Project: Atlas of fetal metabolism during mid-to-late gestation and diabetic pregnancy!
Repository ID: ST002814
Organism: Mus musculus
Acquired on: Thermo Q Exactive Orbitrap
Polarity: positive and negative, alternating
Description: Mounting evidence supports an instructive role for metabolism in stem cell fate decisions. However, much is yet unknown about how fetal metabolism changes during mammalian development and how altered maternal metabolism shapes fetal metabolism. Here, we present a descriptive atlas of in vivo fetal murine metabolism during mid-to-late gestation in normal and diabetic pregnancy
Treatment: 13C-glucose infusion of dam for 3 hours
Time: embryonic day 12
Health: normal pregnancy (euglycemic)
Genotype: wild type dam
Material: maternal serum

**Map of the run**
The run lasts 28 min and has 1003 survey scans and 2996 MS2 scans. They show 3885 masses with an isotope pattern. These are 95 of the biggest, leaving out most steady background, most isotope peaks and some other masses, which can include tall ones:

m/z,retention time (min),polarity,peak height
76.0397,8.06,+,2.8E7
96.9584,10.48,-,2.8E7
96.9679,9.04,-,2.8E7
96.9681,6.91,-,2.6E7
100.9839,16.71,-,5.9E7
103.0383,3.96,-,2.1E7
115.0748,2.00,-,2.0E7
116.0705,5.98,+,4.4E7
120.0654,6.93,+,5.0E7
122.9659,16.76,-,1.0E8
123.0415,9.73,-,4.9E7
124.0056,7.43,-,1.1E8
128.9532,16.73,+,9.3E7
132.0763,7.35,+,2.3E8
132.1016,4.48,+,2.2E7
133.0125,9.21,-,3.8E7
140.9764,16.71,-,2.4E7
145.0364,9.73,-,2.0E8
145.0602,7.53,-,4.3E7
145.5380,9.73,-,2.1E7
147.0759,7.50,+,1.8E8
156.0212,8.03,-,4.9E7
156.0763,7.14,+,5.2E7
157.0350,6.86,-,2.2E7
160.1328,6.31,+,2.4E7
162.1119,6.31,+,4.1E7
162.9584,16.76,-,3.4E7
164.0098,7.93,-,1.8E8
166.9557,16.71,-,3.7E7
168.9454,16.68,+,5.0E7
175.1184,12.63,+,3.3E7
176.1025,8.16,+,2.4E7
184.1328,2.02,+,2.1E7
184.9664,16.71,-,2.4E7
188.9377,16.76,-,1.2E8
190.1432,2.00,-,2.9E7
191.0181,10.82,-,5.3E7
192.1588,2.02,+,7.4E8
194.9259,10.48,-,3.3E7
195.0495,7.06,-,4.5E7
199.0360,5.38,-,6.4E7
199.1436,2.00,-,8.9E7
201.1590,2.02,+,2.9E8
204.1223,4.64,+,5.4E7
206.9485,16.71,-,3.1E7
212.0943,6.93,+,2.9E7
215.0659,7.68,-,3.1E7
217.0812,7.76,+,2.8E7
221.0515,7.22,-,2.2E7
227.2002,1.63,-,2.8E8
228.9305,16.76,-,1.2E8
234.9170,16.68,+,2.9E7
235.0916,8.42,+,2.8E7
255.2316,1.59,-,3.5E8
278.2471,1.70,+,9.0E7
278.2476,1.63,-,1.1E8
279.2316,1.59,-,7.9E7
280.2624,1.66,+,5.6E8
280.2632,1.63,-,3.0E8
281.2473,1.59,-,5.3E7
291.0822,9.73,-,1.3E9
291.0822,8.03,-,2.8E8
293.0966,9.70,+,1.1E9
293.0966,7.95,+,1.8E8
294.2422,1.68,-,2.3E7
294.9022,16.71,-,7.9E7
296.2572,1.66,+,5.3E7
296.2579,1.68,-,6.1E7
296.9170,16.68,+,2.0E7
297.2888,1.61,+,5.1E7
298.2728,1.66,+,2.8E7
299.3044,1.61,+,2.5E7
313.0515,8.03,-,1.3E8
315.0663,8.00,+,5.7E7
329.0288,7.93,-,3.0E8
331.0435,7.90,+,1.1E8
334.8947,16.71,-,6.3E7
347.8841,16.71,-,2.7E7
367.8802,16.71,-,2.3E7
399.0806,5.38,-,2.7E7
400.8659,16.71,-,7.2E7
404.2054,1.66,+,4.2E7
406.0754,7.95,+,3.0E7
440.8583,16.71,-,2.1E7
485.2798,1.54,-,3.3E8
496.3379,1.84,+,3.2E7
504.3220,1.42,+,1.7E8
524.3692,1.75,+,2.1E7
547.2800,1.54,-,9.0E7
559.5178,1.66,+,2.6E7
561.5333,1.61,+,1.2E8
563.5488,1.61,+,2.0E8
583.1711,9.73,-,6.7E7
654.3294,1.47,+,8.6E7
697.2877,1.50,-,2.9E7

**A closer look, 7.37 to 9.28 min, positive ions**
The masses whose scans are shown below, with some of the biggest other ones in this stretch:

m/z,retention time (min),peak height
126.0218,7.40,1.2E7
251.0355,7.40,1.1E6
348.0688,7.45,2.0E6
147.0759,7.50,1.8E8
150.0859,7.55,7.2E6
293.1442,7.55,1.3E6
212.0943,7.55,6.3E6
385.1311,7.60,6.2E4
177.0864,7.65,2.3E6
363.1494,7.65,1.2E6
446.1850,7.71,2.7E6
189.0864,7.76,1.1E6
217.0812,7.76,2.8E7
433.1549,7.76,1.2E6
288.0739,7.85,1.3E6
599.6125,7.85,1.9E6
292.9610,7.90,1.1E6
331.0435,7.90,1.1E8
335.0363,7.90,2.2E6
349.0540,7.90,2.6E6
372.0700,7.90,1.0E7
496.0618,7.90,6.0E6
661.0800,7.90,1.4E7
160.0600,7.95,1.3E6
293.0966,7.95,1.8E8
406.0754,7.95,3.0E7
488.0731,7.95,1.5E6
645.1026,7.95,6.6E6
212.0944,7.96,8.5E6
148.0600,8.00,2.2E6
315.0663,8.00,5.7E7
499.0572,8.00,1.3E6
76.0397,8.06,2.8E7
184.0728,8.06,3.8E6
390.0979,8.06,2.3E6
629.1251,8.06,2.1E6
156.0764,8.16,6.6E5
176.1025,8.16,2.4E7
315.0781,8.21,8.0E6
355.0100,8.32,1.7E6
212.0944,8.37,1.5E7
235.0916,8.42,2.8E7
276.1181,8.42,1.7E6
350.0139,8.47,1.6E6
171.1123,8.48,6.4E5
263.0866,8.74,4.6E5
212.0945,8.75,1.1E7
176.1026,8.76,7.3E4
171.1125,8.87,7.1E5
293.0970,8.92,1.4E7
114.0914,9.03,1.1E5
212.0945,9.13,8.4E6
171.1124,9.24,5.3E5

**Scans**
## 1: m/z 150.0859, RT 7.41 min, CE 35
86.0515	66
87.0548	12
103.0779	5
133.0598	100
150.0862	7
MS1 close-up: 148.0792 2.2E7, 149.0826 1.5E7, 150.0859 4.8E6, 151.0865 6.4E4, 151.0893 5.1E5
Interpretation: The ion is C4H12N3O3+. This ion alone may not settle the call. Estimated probability 0.93.
Peaks:
  m/z 133.0598 C4H9N2O3+
  m/z 150.0862 C4H12N3O3+ precursor

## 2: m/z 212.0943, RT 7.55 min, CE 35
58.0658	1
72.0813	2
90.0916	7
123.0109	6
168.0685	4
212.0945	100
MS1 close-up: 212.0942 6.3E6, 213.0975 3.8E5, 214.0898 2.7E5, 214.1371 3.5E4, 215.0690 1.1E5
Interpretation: The ion is C7H18NO4S+. Estimated probability 1.00.
Peaks:
  m/z 58.0658 C3H8N+
  m/z 72.0813 C4H10N+
  m/z 90.0916 C4H12NO+
  m/z 123.0109 C3H7O3S+
  m/z 168.0685 C5H14NO3S+
  m/z 212.0945 C7H18NO4S+ precursor

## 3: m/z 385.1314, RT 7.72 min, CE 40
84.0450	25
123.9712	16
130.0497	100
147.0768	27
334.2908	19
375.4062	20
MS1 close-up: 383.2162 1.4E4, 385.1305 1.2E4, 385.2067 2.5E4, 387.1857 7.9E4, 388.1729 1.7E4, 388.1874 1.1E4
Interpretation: C13H22N4NaO8+; most likely C13H22N4O8 as [M+Na]+. No structure assigned. This ion alone may not settle the call. Estimated probability 0.81. The spectrum may be mixed.
Peaks:
  m/z 84.0450 C4H6NO+
  m/z 130.0497 C5H8NO3+
  m/z 147.0768 C5H11N2O3+

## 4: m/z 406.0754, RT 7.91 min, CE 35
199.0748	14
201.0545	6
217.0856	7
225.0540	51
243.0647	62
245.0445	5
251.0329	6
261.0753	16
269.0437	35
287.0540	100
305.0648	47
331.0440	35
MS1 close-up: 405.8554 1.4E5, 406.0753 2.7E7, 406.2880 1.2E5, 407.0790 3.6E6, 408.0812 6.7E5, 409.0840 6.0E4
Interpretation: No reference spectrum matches. Candidate ion formulas, none certain: C18H16NO10+, score 0.65. The first would be C18H12O10 as [M+NH4]+. If C18H16NO10+: assigned ions: 331.0440 C16H11O8+, 305.0648 C15H13O7+, 287.0540 C15H11O6+, 269.0437 C15H9O5+, 261.0753 C14H13O5+, 245.0445 C13H9O5+, 243.0647 C14H11O4+, 225.0540 C14H9O3+, 217.0856 C13H13O3+, 201.0545 C12H9O3+, 199.0748 C13H11O2+. Losses from the precursor: C2H5NO2 to 331.0440.

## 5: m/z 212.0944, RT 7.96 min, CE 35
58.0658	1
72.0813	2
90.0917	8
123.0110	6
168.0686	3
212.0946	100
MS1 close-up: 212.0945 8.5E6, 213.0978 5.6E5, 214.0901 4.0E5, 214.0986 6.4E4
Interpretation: The ion is C7H18NO4S+. Estimated probability 1.00. Likely class: Organic sulfonic acids and derivatives.
Peaks:
  m/z 58.0658 C3H8N+
  m/z 72.0813 C4H10N+
  m/z 90.0917 C4H12NO+
  m/z 123.0110 C3H7O3S+
  m/z 168.0686 C5H14NO3S+
  m/z 212.0946 C7H18NO4S+ precursor

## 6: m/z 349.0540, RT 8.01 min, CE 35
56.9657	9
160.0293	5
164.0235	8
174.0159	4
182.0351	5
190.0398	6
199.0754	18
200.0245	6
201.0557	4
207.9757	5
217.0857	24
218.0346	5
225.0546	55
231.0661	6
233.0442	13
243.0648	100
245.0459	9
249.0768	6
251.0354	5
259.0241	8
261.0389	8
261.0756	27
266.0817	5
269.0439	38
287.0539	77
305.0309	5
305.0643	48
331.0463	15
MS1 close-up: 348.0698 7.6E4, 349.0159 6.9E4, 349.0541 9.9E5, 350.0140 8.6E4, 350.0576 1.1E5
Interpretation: Level 4: C16H12O9 | [M+H]+.
Peaks:
  m/z 199.0754 C13H11O2+
  m/z 201.0557 C12H9O3+
  m/z 217.0857 C13H13O3+
  m/z 225.0546 C14H9O3+
  m/z 231.0661 C13H11O4+
  m/z 233.0442 C12H9O5+
  m/z 243.0648 C14H11O4+
  m/z 245.0459 C13H9O5+
  m/z 249.0768 C13H13O5+
  m/z 259.0241 C13H7O6+
  m/z 261.0389 C13H9O6+
  m/z 261.0756 C14H13O5+
  m/z 269.0439 C15H9O5+
  m/z 287.0539 C15H11O6+
  m/z 305.0309 C14H9O8+
  m/z 305.0643 C15H13O7+
  m/z 331.0463 C16H11O8+

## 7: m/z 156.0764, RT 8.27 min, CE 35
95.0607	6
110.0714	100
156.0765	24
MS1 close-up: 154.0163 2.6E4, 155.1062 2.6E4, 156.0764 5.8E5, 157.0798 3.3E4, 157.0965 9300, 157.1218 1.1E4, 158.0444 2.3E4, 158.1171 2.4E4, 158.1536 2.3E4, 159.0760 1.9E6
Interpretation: [M+H]+ of C6H9N3O2: histidine, NC(Cc1c[nH]cn1)C(=O)O. Estimated probability 0.91. Likely class: Carboxylic acids and derivatives.
Possible structures for C6H9N3O2 [M+H]+ (probability):
  histidine, NC(Cc1c[nH]cn1)C(=O)O: 0.91
  none of these: 0.09
Peaks:
  m/z 95.0607 C5H7N2+
  m/z 110.0714 C5H8N3+ histidine immonium
  m/z 156.0765 C6H10N3O2+ precursor

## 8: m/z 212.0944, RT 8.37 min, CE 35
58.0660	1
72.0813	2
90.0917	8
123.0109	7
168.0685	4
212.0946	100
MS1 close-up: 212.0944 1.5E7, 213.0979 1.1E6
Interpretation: The ion is C7H18NO4S+. Estimated probability 1.00.
Peaks:
  m/z 58.0660 C3H8N+
  m/z 72.0813 C4H10N+
  m/z 90.0917 C4H12NO+
  m/z 123.0109 C3H7O3S+
  m/z 168.0685 C5H14NO3S+
  m/z 212.0946 C7H18NO4S+ precursor

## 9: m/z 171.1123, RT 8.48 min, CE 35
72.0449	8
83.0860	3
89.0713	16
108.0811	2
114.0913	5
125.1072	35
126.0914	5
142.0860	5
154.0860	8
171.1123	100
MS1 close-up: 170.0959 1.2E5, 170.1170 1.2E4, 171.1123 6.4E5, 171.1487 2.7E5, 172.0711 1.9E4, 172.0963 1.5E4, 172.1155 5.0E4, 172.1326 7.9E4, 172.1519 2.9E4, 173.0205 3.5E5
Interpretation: The ion is C8H15N2O2+. Estimated probability 0.99.
Possible structures for C8H14N2O2 [M+H]+ (probability):
  1,5-diazecane-2,6-dione, O=C1CCCCNC(=O)CCN1: 0.10
  none of these: 0.90
Peaks:
  m/z 72.0449 C3H6NO+
  m/z 83.0860 C6H11+
  m/z 89.0713 C3H9N2O+
  m/z 108.0811 C7H10N+
  m/z 114.0913 C6H12NO+
  m/z 125.1072 C7H13N2+
  m/z 126.0914 C7H12NO+
  m/z 142.0860 C7H12NO2+
  m/z 154.0860 C8H12NO2+
  m/z 171.1123 C8H15N2O2+ precursor

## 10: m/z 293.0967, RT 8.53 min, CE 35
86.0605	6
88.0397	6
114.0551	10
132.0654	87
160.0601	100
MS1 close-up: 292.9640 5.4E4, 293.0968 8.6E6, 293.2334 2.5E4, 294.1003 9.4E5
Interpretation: [M+H]+, C10H16N2O8, O=C(O)CN(CCN(CC(=O)O)CC(=O)O)CC(=O)O, EDTA [level 2].
Peaks:
  m/z 86.0605 C4H8NO+
  m/z 88.0397 C3H6NO2+
  m/z 114.0551 C5H8NO2+
  m/z 132.0654 C5H10NO3+
  m/z 160.0601 C6H10NO4+

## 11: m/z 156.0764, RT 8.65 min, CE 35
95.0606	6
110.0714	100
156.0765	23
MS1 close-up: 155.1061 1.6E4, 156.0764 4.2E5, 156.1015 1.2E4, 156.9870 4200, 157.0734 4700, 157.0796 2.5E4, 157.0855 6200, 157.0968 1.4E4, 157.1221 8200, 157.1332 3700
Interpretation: [M+H]+ of C6H9N3O2: histidine, NC(Cc1c[nH]cn1)C(=O)O. Estimated probability 0.90.
Possible structures for C6H9N3O2 [M+H]+ (probability):
  histidine, NC(Cc1c[nH]cn1)C(=O)O: 0.90
  none of these: 0.10
Peaks:
  m/z 95.0606 C5H7N2+
  m/z 110.0714 C5H8N3+ histidine immonium
  m/z 156.0765 C6H10N3O2+ precursor

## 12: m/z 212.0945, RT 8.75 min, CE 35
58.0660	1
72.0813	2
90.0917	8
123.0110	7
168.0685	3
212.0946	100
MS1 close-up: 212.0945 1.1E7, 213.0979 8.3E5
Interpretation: The ion is C7H18NO4S+. Estimated probability 1.00. Likely class: Organic sulfonic acids and derivatives.
Peaks:
  m/z 58.0660 C3H8N+
  m/z 72.0813 C4H10N+
  m/z 90.0917 C4H12NO+
  m/z 123.0110 C3H7O3S+
  m/z 168.0685 C5H14NO3S+
  m/z 212.0946 C7H18NO4S+ precursor

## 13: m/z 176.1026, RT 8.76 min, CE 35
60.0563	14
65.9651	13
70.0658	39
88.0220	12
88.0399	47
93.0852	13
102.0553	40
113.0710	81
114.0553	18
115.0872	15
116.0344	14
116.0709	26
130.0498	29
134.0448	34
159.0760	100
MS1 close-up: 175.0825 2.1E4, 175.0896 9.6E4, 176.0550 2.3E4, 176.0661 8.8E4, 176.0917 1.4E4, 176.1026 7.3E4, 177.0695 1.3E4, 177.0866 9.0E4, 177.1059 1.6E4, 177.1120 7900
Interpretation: Tentative: Citrulline (C6H13N3O3, [M+H]+), NC(=O)NCCCC(N)C(=O)O, or a close isomer.
Peaks:
  m/z 70.0658 C4H8N+
  m/z 113.0710 C5H9N2O+
  m/z 114.0553 C5H8NO2+
  m/z 115.0872 C5H11N2O+
  m/z 116.0709 C5H10NO2+
  m/z 159.0760 C6H11N2O3+

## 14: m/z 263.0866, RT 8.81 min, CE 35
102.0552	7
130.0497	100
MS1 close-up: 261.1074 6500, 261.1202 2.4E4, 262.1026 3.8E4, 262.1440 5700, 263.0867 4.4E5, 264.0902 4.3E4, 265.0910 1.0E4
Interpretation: C9H15N2O7+; most likely C9H14N2O7 as [M+H]+. No structure assigned. Estimated probability 0.98.
Possible structures for C9H14N2O7 [M+H]+ (probability):
  O=CN(CCN(CC(=O)O)CC(=O)O)CC(=O)O (in silico): 0.21
  none of these: 0.79
Peaks:
  m/z 102.0552 C4H8NO2+
  m/z 130.0497 C5H8NO3+

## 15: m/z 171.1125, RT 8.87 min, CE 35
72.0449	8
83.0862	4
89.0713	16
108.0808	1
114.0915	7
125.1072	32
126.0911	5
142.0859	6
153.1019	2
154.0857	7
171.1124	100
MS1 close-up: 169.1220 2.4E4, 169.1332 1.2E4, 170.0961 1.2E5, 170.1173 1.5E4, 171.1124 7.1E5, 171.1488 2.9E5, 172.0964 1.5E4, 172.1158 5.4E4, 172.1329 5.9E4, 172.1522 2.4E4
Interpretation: The ion is C8H15N2O2+. Estimated probability 0.99.
Possible structures for C8H14N2O2 [M+H]+ (probability):
  1,5-diazecane-2,6-dione, O=C1CCCCNC(=O)CCN1: 0.10
  none of these: 0.90
Peaks:
  m/z 72.0449 C3H6NO+
  m/z 83.0862 C6H11+
  m/z 89.0713 C3H9N2O+
  m/z 108.0808 C7H10N+
  m/z 114.0915 C6H12NO+
  m/z 125.1072 C7H13N2+
  m/z 126.0911 C7H12NO+
  m/z 142.0859 C7H12NO2+
  m/z 153.1019 C8H13N2O+
  m/z 154.0857 C8H12NO2+
  m/z 171.1124 C8H15N2O2+ precursor

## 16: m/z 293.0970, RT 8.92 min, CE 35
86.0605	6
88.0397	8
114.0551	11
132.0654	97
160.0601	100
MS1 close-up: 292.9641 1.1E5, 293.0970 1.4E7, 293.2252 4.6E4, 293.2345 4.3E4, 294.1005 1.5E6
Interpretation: C10H16N2O8, seen as [M+H]+. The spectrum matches EDTA, O=C(O)CN(CCN(CC(=O)O)CC(=O)O)CC(=O)O (MSI level 2).
Peaks:
  m/z 86.0605 C4H8NO+
  m/z 88.0397 C3H6NO2+
  m/z 114.0551 C5H8NO2+
  m/z 132.0654 C5H10NO3+
  m/z 160.0601 C6H10NO4+

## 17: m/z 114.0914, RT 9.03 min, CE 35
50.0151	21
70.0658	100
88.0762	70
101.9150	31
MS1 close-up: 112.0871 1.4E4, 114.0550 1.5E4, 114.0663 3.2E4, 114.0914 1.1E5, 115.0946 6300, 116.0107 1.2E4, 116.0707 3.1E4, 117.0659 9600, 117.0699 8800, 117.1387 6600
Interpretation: The ion is C6H12NO+. Estimated probability 0.92.
Possible structures for C6H11NO [M+H]+ (probability):
  2,4,5-trimethyl-2,5-dihydro-1,3-oxazole, CC1=NC(C)OC1C: 0.26
  none of these: 0.74
Peaks:
  m/z 50.0151 C4H2+•
  m/z 70.0658 C4H8N+
  m/z 88.0762 C4H10NO+

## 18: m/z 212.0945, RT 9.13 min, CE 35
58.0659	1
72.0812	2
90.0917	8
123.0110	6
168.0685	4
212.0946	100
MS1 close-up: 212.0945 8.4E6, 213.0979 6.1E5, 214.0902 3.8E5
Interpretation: The ion is C7H18NO4S+. Estimated probability 1.00. Likely class: Organic sulfonic acids and derivatives.
Peaks:
  m/z 58.0659 C3H8N+
  m/z 72.0812 C4H10N+
  m/z 90.0917 C4H12NO+
  m/z 123.0110 C3H7O3S+
  m/z 168.0685 C5H14NO3S+
  m/z 212.0946 C7H18NO4S+ precursor

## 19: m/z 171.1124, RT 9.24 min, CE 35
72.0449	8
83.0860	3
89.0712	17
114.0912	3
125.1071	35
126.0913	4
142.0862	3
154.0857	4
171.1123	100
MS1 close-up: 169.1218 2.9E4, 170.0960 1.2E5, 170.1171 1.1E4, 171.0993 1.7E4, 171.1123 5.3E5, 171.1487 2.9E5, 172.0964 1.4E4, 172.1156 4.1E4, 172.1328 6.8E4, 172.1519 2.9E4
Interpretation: The ion is C8H15N2O2+. Estimated probability 0.99.
Possible structures for C8H14N2O2 [M+H]+ (probability):
  1,5-diazecane-2,6-dione, O=C1CCCCNC(=O)CCN1: 0.10
  none of these: 0.90
Peaks:
  m/z 72.0449 C3H6NO+
  m/z 83.0860 C6H11+
  m/z 89.0712 C3H9N2O+
  m/z 114.0912 C6H12NO+
  m/z 125.1071 C7H13N2+
  m/z 126.0913 C7H12NO+
  m/z 142.0862 C7H12NO2+
  m/z 154.0857 C8H12NO2+
  m/z 171.1123 C8H15N2O2+ precursor

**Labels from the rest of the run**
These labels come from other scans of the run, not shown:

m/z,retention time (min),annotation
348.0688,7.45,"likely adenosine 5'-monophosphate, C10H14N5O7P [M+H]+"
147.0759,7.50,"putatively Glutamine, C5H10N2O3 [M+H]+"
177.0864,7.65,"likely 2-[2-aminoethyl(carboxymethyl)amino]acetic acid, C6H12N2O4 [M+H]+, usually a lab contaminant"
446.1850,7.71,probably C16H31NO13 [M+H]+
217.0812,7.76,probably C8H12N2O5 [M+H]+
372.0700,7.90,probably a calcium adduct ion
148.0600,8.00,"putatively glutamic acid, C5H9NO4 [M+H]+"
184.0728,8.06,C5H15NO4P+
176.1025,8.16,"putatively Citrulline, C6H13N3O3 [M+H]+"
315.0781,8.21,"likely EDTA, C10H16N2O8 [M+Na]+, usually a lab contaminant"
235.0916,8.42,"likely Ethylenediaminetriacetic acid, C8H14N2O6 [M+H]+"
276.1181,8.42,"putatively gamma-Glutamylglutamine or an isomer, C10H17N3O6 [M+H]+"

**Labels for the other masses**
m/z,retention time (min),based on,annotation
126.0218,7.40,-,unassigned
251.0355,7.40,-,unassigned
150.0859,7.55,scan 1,probably C4H12N3O3+
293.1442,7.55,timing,probably [2M+H]+ of the molecule that gives 147.0759 (putatively Glutamine)
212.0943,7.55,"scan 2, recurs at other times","C7H18NO4S+ (perhaps background, or a peak's tail)"
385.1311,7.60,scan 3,probably C13H22N4O8 [M+Na]+ (the spectrum may be mixed)
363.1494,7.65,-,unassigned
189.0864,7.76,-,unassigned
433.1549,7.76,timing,probably [2M+H]+ of the molecule that gives 217.0812 (C8H12N2O5)
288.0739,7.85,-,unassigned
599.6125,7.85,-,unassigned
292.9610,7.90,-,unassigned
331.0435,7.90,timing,probably [M+H-H2O]+ of the molecule that gives 349.0540 (C16H12O9)
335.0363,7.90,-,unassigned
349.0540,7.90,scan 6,probably C16H12O9 [M+H]+
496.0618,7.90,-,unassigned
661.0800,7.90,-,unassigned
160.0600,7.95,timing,"probably an in-source fragment of the molecule that gives 293.0966 (putatively EDTA), usually a lab contaminant"
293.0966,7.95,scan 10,"putatively EDTA, C10H16N2O8 [M+H]+, usually a lab contaminant"
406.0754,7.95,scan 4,unassigned
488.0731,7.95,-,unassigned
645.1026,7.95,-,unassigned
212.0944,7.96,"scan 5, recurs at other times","C7H18NO4S+ (perhaps background, or a peak's tail)"
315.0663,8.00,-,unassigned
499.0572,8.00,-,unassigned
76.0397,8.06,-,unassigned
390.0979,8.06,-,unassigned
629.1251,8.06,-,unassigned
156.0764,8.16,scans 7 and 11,"histidine, C6H9N3O2 [M+H]+"
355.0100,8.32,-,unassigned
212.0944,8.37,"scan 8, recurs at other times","C7H18NO4S+ (perhaps background, or a peak's tail)"
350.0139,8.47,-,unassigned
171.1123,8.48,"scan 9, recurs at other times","C8H15N2O2+ (perhaps background, or a peak's tail)"
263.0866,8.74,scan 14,probably C9H14N2O7 [M+H]+
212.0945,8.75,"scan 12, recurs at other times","C7H18NO4S+ (perhaps background, or a peak's tail)"
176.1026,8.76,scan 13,"tentatively Citrulline or an isomer, C6H13N3O3 [M+H]+"
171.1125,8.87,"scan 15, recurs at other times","C8H15N2O2+ (perhaps background, or a peak's tail)"
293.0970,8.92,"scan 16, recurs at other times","putatively EDTA, C10H16N2O8 [M+H]+, usually a lab contaminant (perhaps background, or a peak's tail)"
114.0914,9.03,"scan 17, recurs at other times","C6H12NO+ (perhaps background, or a peak's tail)"
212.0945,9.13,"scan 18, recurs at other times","C7H18NO4S+ (perhaps background, or a peak's tail)"
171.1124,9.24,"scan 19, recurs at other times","C8H15N2O2+ (perhaps background, or a peak's tail)"

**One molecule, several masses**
- At 7.50 min, 2 masses probably come from one molecule, putatively Glutamine (C5H10N2O3): 147.0759 [M+H]+ and 293.1442 [2M+H]+.
- At 7.76 min, 2 masses probably come from one molecule, C8H12N2O5: 217.0812 [M+H]+ and 433.1549 [2M+H]+.
- At 7.90 min, 2 masses probably come from one molecule, C16H12O9: 349.0540 [M+H]+ and 331.0435 [M+H-H2O]+.
- At 7.95 min, 2 masses probably come from one molecule, putatively EDTA (C10H16N2O8), usually a lab contaminant: 293.0966 [M+H]+ and 160.0600 fragment.